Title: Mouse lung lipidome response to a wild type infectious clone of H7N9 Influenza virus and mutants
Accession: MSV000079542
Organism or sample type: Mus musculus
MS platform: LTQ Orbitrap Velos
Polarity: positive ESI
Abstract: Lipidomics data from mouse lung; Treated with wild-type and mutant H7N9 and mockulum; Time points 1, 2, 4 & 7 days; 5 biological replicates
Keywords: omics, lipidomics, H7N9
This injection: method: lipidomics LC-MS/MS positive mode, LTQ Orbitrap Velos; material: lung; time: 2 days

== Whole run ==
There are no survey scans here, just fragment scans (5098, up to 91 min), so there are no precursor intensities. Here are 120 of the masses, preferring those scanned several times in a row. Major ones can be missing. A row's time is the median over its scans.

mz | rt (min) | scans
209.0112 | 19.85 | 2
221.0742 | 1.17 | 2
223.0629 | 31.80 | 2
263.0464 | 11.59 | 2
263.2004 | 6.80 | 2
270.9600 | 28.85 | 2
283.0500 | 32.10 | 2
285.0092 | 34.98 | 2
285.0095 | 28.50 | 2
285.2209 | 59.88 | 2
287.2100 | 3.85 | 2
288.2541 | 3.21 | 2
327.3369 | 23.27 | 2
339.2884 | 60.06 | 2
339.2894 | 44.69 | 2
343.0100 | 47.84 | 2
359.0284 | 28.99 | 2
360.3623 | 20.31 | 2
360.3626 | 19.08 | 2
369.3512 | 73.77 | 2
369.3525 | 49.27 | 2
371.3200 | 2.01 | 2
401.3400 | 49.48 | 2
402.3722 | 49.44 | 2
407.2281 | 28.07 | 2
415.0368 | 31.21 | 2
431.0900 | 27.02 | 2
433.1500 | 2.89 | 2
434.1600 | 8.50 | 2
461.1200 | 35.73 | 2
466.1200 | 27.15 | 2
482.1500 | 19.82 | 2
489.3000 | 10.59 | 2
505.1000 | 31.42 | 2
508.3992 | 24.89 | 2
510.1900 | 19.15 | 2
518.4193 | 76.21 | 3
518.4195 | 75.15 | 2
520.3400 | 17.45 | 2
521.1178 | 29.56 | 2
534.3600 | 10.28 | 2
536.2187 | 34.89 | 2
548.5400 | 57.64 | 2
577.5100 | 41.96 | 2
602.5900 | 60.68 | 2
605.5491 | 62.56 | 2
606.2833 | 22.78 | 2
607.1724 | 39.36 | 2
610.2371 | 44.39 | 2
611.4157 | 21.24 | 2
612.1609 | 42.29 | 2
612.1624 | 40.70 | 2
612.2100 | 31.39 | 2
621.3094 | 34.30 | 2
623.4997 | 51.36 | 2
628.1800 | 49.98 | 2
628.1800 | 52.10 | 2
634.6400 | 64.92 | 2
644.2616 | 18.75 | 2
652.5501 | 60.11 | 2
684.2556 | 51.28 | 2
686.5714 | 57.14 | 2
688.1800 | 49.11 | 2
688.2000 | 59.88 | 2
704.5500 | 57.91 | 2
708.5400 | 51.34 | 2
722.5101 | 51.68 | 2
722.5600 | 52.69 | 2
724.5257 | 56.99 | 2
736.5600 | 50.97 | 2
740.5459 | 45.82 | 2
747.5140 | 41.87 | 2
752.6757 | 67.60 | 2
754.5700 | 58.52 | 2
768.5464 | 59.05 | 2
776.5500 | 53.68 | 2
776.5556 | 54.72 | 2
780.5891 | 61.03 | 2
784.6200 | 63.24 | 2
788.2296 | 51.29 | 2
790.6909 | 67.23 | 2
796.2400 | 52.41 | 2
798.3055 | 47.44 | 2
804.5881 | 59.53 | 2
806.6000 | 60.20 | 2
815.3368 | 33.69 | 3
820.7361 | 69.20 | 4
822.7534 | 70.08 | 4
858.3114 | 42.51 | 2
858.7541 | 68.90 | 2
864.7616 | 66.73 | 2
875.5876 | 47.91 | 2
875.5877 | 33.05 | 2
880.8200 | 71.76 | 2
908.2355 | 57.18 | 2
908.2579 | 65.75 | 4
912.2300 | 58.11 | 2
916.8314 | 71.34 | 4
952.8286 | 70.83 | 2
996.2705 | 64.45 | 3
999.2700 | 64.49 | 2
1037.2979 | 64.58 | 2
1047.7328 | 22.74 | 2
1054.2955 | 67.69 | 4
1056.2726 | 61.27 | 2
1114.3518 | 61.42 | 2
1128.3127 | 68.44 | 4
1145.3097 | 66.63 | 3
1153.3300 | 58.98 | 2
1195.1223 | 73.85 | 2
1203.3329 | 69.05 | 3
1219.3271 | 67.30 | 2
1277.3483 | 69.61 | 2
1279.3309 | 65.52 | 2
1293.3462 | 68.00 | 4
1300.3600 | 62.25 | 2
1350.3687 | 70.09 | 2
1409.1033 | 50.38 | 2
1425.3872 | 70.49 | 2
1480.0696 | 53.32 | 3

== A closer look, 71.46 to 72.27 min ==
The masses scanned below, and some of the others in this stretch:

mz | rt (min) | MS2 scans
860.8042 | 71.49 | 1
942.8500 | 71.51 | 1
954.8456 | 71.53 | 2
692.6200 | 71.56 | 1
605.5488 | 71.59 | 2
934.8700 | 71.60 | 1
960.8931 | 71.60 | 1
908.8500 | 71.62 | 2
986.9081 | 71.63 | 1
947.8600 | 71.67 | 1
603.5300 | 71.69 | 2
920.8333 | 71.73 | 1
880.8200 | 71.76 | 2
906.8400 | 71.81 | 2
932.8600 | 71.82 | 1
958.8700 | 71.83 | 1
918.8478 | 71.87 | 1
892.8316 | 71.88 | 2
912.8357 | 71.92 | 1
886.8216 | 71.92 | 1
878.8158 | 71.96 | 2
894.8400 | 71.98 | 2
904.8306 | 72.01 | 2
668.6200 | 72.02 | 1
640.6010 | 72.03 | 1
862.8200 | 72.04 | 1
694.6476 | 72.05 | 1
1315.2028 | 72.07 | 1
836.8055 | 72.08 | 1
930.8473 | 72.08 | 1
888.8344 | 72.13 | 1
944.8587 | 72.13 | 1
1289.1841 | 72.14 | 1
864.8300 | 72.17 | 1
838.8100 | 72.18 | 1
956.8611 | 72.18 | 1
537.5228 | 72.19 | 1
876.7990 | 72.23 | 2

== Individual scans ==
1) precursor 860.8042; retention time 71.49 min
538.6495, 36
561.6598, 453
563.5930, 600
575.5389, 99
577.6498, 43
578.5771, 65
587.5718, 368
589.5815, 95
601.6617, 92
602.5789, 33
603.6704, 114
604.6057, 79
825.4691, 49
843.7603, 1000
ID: Best ion formula, uncertain: C55H106NO5+. This scan alone may not settle the call.

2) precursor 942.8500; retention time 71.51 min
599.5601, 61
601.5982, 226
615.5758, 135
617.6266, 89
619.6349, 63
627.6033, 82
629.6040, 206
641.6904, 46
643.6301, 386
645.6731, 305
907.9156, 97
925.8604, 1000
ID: Best ion formula, uncertain: C60H112NO6+. This scan alone may not settle the call.

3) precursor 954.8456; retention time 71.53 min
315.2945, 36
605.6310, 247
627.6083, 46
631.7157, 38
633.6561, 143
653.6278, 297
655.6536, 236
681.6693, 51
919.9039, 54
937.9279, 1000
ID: Best ion formula, uncertain: C61H112NO6+. Much of the strong signal is not assigned to this ion.

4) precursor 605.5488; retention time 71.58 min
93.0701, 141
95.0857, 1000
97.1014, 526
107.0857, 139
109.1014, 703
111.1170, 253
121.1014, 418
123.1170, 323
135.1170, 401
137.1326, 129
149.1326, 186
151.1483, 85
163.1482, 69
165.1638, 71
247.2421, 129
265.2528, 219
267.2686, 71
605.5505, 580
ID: Ion formula C39H73O4+; adduct and structure open. Likely class: Glycerolipids.
Peak formulas, by exact mass: 93.0701 = C7H9+; 95.0857 = C7H11+; 97.1014 = C7H13+; 107.0857 = C8H11+; 109.1014 = C8H13+; 111.1170 = C8H15+; 121.1014 = C9H13+; 123.1170 = C9H15+; 135.1170 = C10H15+; 137.1326 = C10H17+; 149.1326 = C11H17+; 151.1483 = C11H19+; 163.1482 = C12H19+; 165.1638 = C12H21+; 247.2421 = C18H31+; 265.2528 = C18H33O+; 267.2686 = C18H35O+; 605.5505 = C39H73O4+ precursor

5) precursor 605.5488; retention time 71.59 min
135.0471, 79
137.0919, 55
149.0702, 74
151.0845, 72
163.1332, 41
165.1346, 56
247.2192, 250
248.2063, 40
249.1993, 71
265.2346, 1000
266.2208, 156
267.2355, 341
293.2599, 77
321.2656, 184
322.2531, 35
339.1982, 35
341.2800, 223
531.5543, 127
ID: Ion formula C39H73O4+; adduct and structure open. This scan alone may not settle the call.

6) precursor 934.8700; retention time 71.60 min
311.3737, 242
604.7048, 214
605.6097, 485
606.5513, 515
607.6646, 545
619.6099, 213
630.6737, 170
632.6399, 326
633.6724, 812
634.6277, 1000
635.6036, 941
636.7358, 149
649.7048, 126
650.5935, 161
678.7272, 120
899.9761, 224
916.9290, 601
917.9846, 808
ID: Best ion formula, uncertain: C59H114NO6+. The selected precursor is its M+2 isotope peak.

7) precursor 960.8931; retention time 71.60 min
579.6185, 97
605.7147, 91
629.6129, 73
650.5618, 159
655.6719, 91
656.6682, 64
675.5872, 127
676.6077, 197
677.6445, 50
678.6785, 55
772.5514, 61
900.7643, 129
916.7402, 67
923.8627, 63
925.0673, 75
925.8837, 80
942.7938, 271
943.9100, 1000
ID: Best ion formula, uncertain: C61H118NO6+.

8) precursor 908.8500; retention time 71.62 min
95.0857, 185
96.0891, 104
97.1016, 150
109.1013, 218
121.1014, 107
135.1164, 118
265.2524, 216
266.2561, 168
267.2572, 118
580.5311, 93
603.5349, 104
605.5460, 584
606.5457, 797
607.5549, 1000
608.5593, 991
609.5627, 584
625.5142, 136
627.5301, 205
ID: Fragments with one fitting formula: 135.1164 C10H15+, 121.1014 C9H13+, 109.1013 C8H13+, 97.1016 C7H13+, 95.0857 C7H11+.

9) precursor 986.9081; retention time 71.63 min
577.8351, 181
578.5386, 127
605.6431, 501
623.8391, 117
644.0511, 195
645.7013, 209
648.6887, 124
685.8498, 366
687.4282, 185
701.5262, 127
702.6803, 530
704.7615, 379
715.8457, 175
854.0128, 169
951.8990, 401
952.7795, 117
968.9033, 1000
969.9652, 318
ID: Ion formula C63H120NO6+; adduct and structure open.

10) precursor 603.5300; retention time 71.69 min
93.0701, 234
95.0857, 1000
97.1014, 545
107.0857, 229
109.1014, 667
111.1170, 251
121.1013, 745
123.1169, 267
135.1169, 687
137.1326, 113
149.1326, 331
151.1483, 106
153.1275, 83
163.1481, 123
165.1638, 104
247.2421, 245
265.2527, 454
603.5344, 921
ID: C39H71O4+; most likely C39H72O5 as [M+H-H2O]+. No structure assigned. Likely class: Glycerolipids.
Peak formulas, by exact mass: 93.0701 = C7H9+; 95.0857 = C7H11+; 97.1014 = C7H13+; 107.0857 = C8H11+; 109.1014 = C8H13+; 111.1170 = C8H15+; 121.1013 = C9H13+; 123.1169 = C9H15+; 135.1169 = C10H15+; 137.1326 = C10H17+; 149.1326 = C11H17+; 151.1483 = C11H19+; 153.1275 = C10H17O+; 163.1481 = C12H19+; 165.1638 = C12H21+; 247.2421 = C18H31+; 265.2527 = C18H33O+; 603.5344 = C39H71O4+ precursor

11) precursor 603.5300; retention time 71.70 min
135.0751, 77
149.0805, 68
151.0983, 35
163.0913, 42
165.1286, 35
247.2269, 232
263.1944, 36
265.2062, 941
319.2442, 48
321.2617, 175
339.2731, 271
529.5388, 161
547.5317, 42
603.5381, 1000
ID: Ion formula C39H71O4+; adduct and structure open. This scan alone may not settle the call.

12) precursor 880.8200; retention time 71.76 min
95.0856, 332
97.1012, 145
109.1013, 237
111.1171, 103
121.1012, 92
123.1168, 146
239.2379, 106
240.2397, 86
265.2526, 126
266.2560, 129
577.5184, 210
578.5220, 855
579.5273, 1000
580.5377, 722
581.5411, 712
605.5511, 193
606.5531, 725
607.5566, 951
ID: Best ion formula, uncertain: C55H108NO6+. The selected precursor is its M+2 isotope peak.

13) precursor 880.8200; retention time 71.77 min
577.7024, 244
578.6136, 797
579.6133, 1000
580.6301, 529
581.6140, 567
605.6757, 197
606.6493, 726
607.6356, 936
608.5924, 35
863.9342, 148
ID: Best ion formula, uncertain: C55H108NO6+. The selected precursor is its M+2 isotope peak.

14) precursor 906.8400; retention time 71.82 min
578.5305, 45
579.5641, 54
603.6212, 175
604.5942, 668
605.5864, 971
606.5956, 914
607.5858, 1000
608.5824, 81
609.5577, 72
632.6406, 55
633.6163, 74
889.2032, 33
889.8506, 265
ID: Best ion formula, uncertain: C57H110NO6+. The selected precursor is its M+2 isotope peak.

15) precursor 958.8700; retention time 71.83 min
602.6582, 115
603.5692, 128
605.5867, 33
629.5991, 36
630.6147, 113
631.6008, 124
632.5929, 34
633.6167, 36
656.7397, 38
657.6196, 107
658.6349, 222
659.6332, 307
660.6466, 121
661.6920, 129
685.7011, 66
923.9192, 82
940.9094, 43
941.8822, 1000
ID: Best ion formula, uncertain: C61H114NO6+. The selected precursor is its M+2 isotope peak.

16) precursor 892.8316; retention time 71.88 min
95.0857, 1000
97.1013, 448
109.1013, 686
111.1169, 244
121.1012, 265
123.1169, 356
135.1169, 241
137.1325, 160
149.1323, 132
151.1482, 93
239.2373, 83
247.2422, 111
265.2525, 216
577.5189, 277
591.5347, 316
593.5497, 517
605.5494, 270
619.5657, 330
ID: [M+NH4]+ of TG 53:1, C56H106O6 (rule-based lipid annotation). Sum composition; the individual chains are not resolved.
Peak formulas, by exact mass: 95.0857 = C7H11+; 97.1013 = C7H13+; 109.1013 = C8H13+; 111.1169 = C8H15+; 121.1012 = C9H13+; 123.1169 = C9H15+; 135.1169 = C10H15+; 137.1325 = C10H17+; 149.1323 = C11H17+; 151.1482 = C11H19+; 239.2373 = C16H31O+; 247.2422 = C18H31+; 265.2525 = C18H33O+; 577.5189 = C37H69O4+; 591.5347 = C38H71O4+; 593.5497 = C38H73O4+; 605.5494 = C39H73O4+; 619.5657 = C40H75O4+

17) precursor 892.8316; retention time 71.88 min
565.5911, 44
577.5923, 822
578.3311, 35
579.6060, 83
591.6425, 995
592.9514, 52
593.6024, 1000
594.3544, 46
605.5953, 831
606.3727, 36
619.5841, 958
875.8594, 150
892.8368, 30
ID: Best ion formula, uncertain: C56H110NO6+. This scan alone may not settle the call.

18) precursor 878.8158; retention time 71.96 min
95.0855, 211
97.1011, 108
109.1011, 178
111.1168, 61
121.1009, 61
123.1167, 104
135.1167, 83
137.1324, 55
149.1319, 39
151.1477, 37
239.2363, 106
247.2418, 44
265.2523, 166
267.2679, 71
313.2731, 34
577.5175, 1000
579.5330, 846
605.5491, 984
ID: Level 3: TG 52:1 | C55H104O6 | [M+NH4]+. Sum composition; the individual chains are not resolved.
Peak formulas, by exact mass: 95.0855 = C7H11+; 97.1011 = C7H13+; 109.1011 = C8H13+; 111.1168 = C8H15+; 121.1009 = C9H13+; 123.1167 = C9H15+; 135.1167 = C10H15+; 137.1324 = C10H17+; 239.2363 = C16H31O+; 247.2418 = C18H31+; 265.2523 = C18H33O+; 267.2679 = C18H35O+; 577.5175 = C37H69O4+; 579.5330 = C37H71O4+; 605.5491 = C39H73O4+

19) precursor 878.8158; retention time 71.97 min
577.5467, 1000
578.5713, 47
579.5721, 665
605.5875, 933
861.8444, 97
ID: Best ion formula, uncertain: C55H108NO6+. This scan alone may not settle the call.
Peak formulas, by exact mass: 579.5721 = C38H75O3+; 605.5875 = C40H77O3+

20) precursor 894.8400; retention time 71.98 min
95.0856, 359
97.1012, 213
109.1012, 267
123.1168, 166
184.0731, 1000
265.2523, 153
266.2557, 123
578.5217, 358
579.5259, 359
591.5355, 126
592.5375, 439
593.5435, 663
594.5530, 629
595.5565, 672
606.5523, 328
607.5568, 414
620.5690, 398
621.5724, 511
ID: Fragments with one fitting formula: 123.1168 C9H15+, 109.1012 C8H13+, 97.1012 C7H13+, 95.0856 C7H11+.

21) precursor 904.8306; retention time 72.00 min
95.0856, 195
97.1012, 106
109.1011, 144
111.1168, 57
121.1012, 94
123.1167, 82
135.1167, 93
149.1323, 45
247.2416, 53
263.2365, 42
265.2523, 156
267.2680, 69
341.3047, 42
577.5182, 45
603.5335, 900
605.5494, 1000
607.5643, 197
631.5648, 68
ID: Level 3: TG 54:2 | C57H106O6 | [M+NH4]+. Only the total of carbons and double bonds is known.
Peak formulas, by exact mass: 95.0856 = C7H11+; 97.1012 = C7H13+; 109.1011 = C8H13+; 111.1168 = C8H15+; 121.1012 = C9H13+; 123.1167 = C9H15+; 135.1167 = C10H15+; 149.1323 = C11H17+; 247.2416 = C18H31+; 263.2365 = C18H31O+; 265.2523 = C18H33O+; 267.2680 = C18H35O+; 341.3047 = C21H41O3+; 577.5182 = C37H69O4+; 603.5335 = C39H71O4+; 605.5494 = C39H73O4+; 607.5643 = C39H75O4+; 631.5648 = C41H75O4+

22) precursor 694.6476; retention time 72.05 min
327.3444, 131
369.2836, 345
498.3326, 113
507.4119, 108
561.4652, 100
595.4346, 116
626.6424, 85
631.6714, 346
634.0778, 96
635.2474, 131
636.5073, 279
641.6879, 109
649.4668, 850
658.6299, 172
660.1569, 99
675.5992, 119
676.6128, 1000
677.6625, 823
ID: Best ion formula, uncertain: C47H84NO2+. This scan alone may not settle the call.

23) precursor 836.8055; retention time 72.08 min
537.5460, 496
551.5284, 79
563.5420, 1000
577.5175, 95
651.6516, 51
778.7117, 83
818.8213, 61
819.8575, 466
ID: Ion formula C53H106NO5+; adduct and structure open. Likely class: Glycerolipids.
Peak formulas, by exact mass: 563.5420 = C37H71O3+

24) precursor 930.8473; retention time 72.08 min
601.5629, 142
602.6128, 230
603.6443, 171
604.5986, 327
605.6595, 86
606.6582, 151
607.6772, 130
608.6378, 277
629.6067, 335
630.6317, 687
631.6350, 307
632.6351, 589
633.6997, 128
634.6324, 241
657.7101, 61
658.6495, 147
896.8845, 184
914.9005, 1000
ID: Best ion formula, uncertain: C59H112NO6+.

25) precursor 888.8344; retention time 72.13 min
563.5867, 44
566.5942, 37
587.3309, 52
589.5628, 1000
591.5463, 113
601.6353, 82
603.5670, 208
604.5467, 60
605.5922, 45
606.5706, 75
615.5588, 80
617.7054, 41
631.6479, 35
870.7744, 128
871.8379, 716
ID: Best ion formula, uncertain: C57H110NO5+. This scan alone may not settle the call.

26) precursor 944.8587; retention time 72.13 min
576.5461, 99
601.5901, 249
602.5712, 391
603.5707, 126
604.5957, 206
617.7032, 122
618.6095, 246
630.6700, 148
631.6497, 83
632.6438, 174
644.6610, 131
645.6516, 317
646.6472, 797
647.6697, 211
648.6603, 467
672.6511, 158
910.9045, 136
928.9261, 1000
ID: Best ion formula, uncertain: C60H114NO6+. This scan alone may not settle the call.
Peak formulas, by exact mass: 601.5901 = C41H77O2+; 602.5712 = C36H76NO5+; 603.5707 = C40H75O3+; 645.6516 = C44H85O2+; 646.6472 = C43H84NO2+; 647.6697 = C44H87O2+; 648.6603 = C47H84+•; 672.6511 = C41H86NO5+

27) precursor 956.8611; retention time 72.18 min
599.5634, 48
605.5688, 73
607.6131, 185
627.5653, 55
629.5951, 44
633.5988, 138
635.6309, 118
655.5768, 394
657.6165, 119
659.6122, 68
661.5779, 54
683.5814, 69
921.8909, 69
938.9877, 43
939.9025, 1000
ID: Best ion formula, uncertain: C61H114NO6+. Much of the strong signal is not assigned to this ion.

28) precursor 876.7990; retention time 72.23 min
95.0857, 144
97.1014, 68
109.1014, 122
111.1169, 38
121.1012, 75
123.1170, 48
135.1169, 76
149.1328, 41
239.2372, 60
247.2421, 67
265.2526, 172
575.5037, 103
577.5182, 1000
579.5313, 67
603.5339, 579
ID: Lipid: TG 52:2 (C55H102O6, [M+NH4]+).
Peak formulas, by exact mass: 95.0857 = C7H11+; 97.1014 = C7H13+; 109.1014 = C8H13+; 121.1012 = C9H13+; 123.1170 = C9H15+; 135.1169 = C10H15+; 149.1328 = C11H17+; 239.2372 = C16H31O+; 247.2421 = C18H31+; 265.2526 = C18H33O+; 575.5037 = C37H67O4+; 577.5182 = C37H69O4+; 603.5339 = C39H71O4+

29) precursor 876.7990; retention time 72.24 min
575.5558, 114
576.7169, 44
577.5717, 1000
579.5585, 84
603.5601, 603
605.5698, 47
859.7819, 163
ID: Ion formula C55H106NO6+; adduct and structure open. This scan alone may not settle the call.

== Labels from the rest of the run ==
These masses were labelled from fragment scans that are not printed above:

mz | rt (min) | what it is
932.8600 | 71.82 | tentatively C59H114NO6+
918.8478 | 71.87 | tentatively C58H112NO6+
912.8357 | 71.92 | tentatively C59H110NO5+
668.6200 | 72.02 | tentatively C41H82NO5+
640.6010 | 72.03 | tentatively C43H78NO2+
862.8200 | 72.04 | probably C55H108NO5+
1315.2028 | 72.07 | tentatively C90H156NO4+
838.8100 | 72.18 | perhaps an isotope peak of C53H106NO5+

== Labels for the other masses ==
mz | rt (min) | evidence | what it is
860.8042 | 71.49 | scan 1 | tentatively C55H106NO5+
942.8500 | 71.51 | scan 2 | tentatively C60H112NO6+
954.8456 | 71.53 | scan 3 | tentatively C61H112NO6+ (the spectrum may be mixed)
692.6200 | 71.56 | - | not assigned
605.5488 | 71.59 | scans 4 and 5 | C39H73O4+
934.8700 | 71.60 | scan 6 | perhaps an isotope peak of C59H114NO6+
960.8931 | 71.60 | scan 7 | tentatively C61H118NO6+
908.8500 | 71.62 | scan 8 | not assigned
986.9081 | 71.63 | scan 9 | probably C63H120NO6+
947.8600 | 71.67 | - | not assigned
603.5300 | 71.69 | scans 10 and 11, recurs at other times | probably C39H72O5 [M+H-H2O]+ (perhaps background, or a peak's tail)
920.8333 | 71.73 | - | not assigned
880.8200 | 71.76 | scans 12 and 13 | perhaps an isotope peak of C55H108NO6+
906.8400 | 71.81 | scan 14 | perhaps an isotope peak of C57H110NO6+
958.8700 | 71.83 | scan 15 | perhaps an isotope peak of C61H114NO6+
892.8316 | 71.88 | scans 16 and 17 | TG 53:1, C56H106O6 [M+NH4]+
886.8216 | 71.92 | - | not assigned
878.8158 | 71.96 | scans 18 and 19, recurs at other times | TG 52:1, C55H104O6 [M+NH4]+ (perhaps background, or a peak's tail)
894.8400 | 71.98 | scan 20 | not assigned
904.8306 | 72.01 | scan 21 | TG 54:2, C57H106O6 [M+NH4]+
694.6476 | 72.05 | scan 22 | tentatively C47H84NO2+
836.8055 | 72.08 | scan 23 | C53H106NO5+
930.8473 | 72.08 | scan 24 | tentatively C59H112NO6+
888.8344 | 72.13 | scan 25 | tentatively C57H110NO5+
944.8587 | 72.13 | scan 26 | tentatively C60H114NO6+
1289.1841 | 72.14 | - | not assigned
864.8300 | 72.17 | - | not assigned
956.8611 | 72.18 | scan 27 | tentatively C61H114NO6+ (the spectrum may be mixed)
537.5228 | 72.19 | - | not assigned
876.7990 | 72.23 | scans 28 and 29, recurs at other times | TG 52:2, C55H102O6 [M+NH4]+ (perhaps background, or a peak's tail)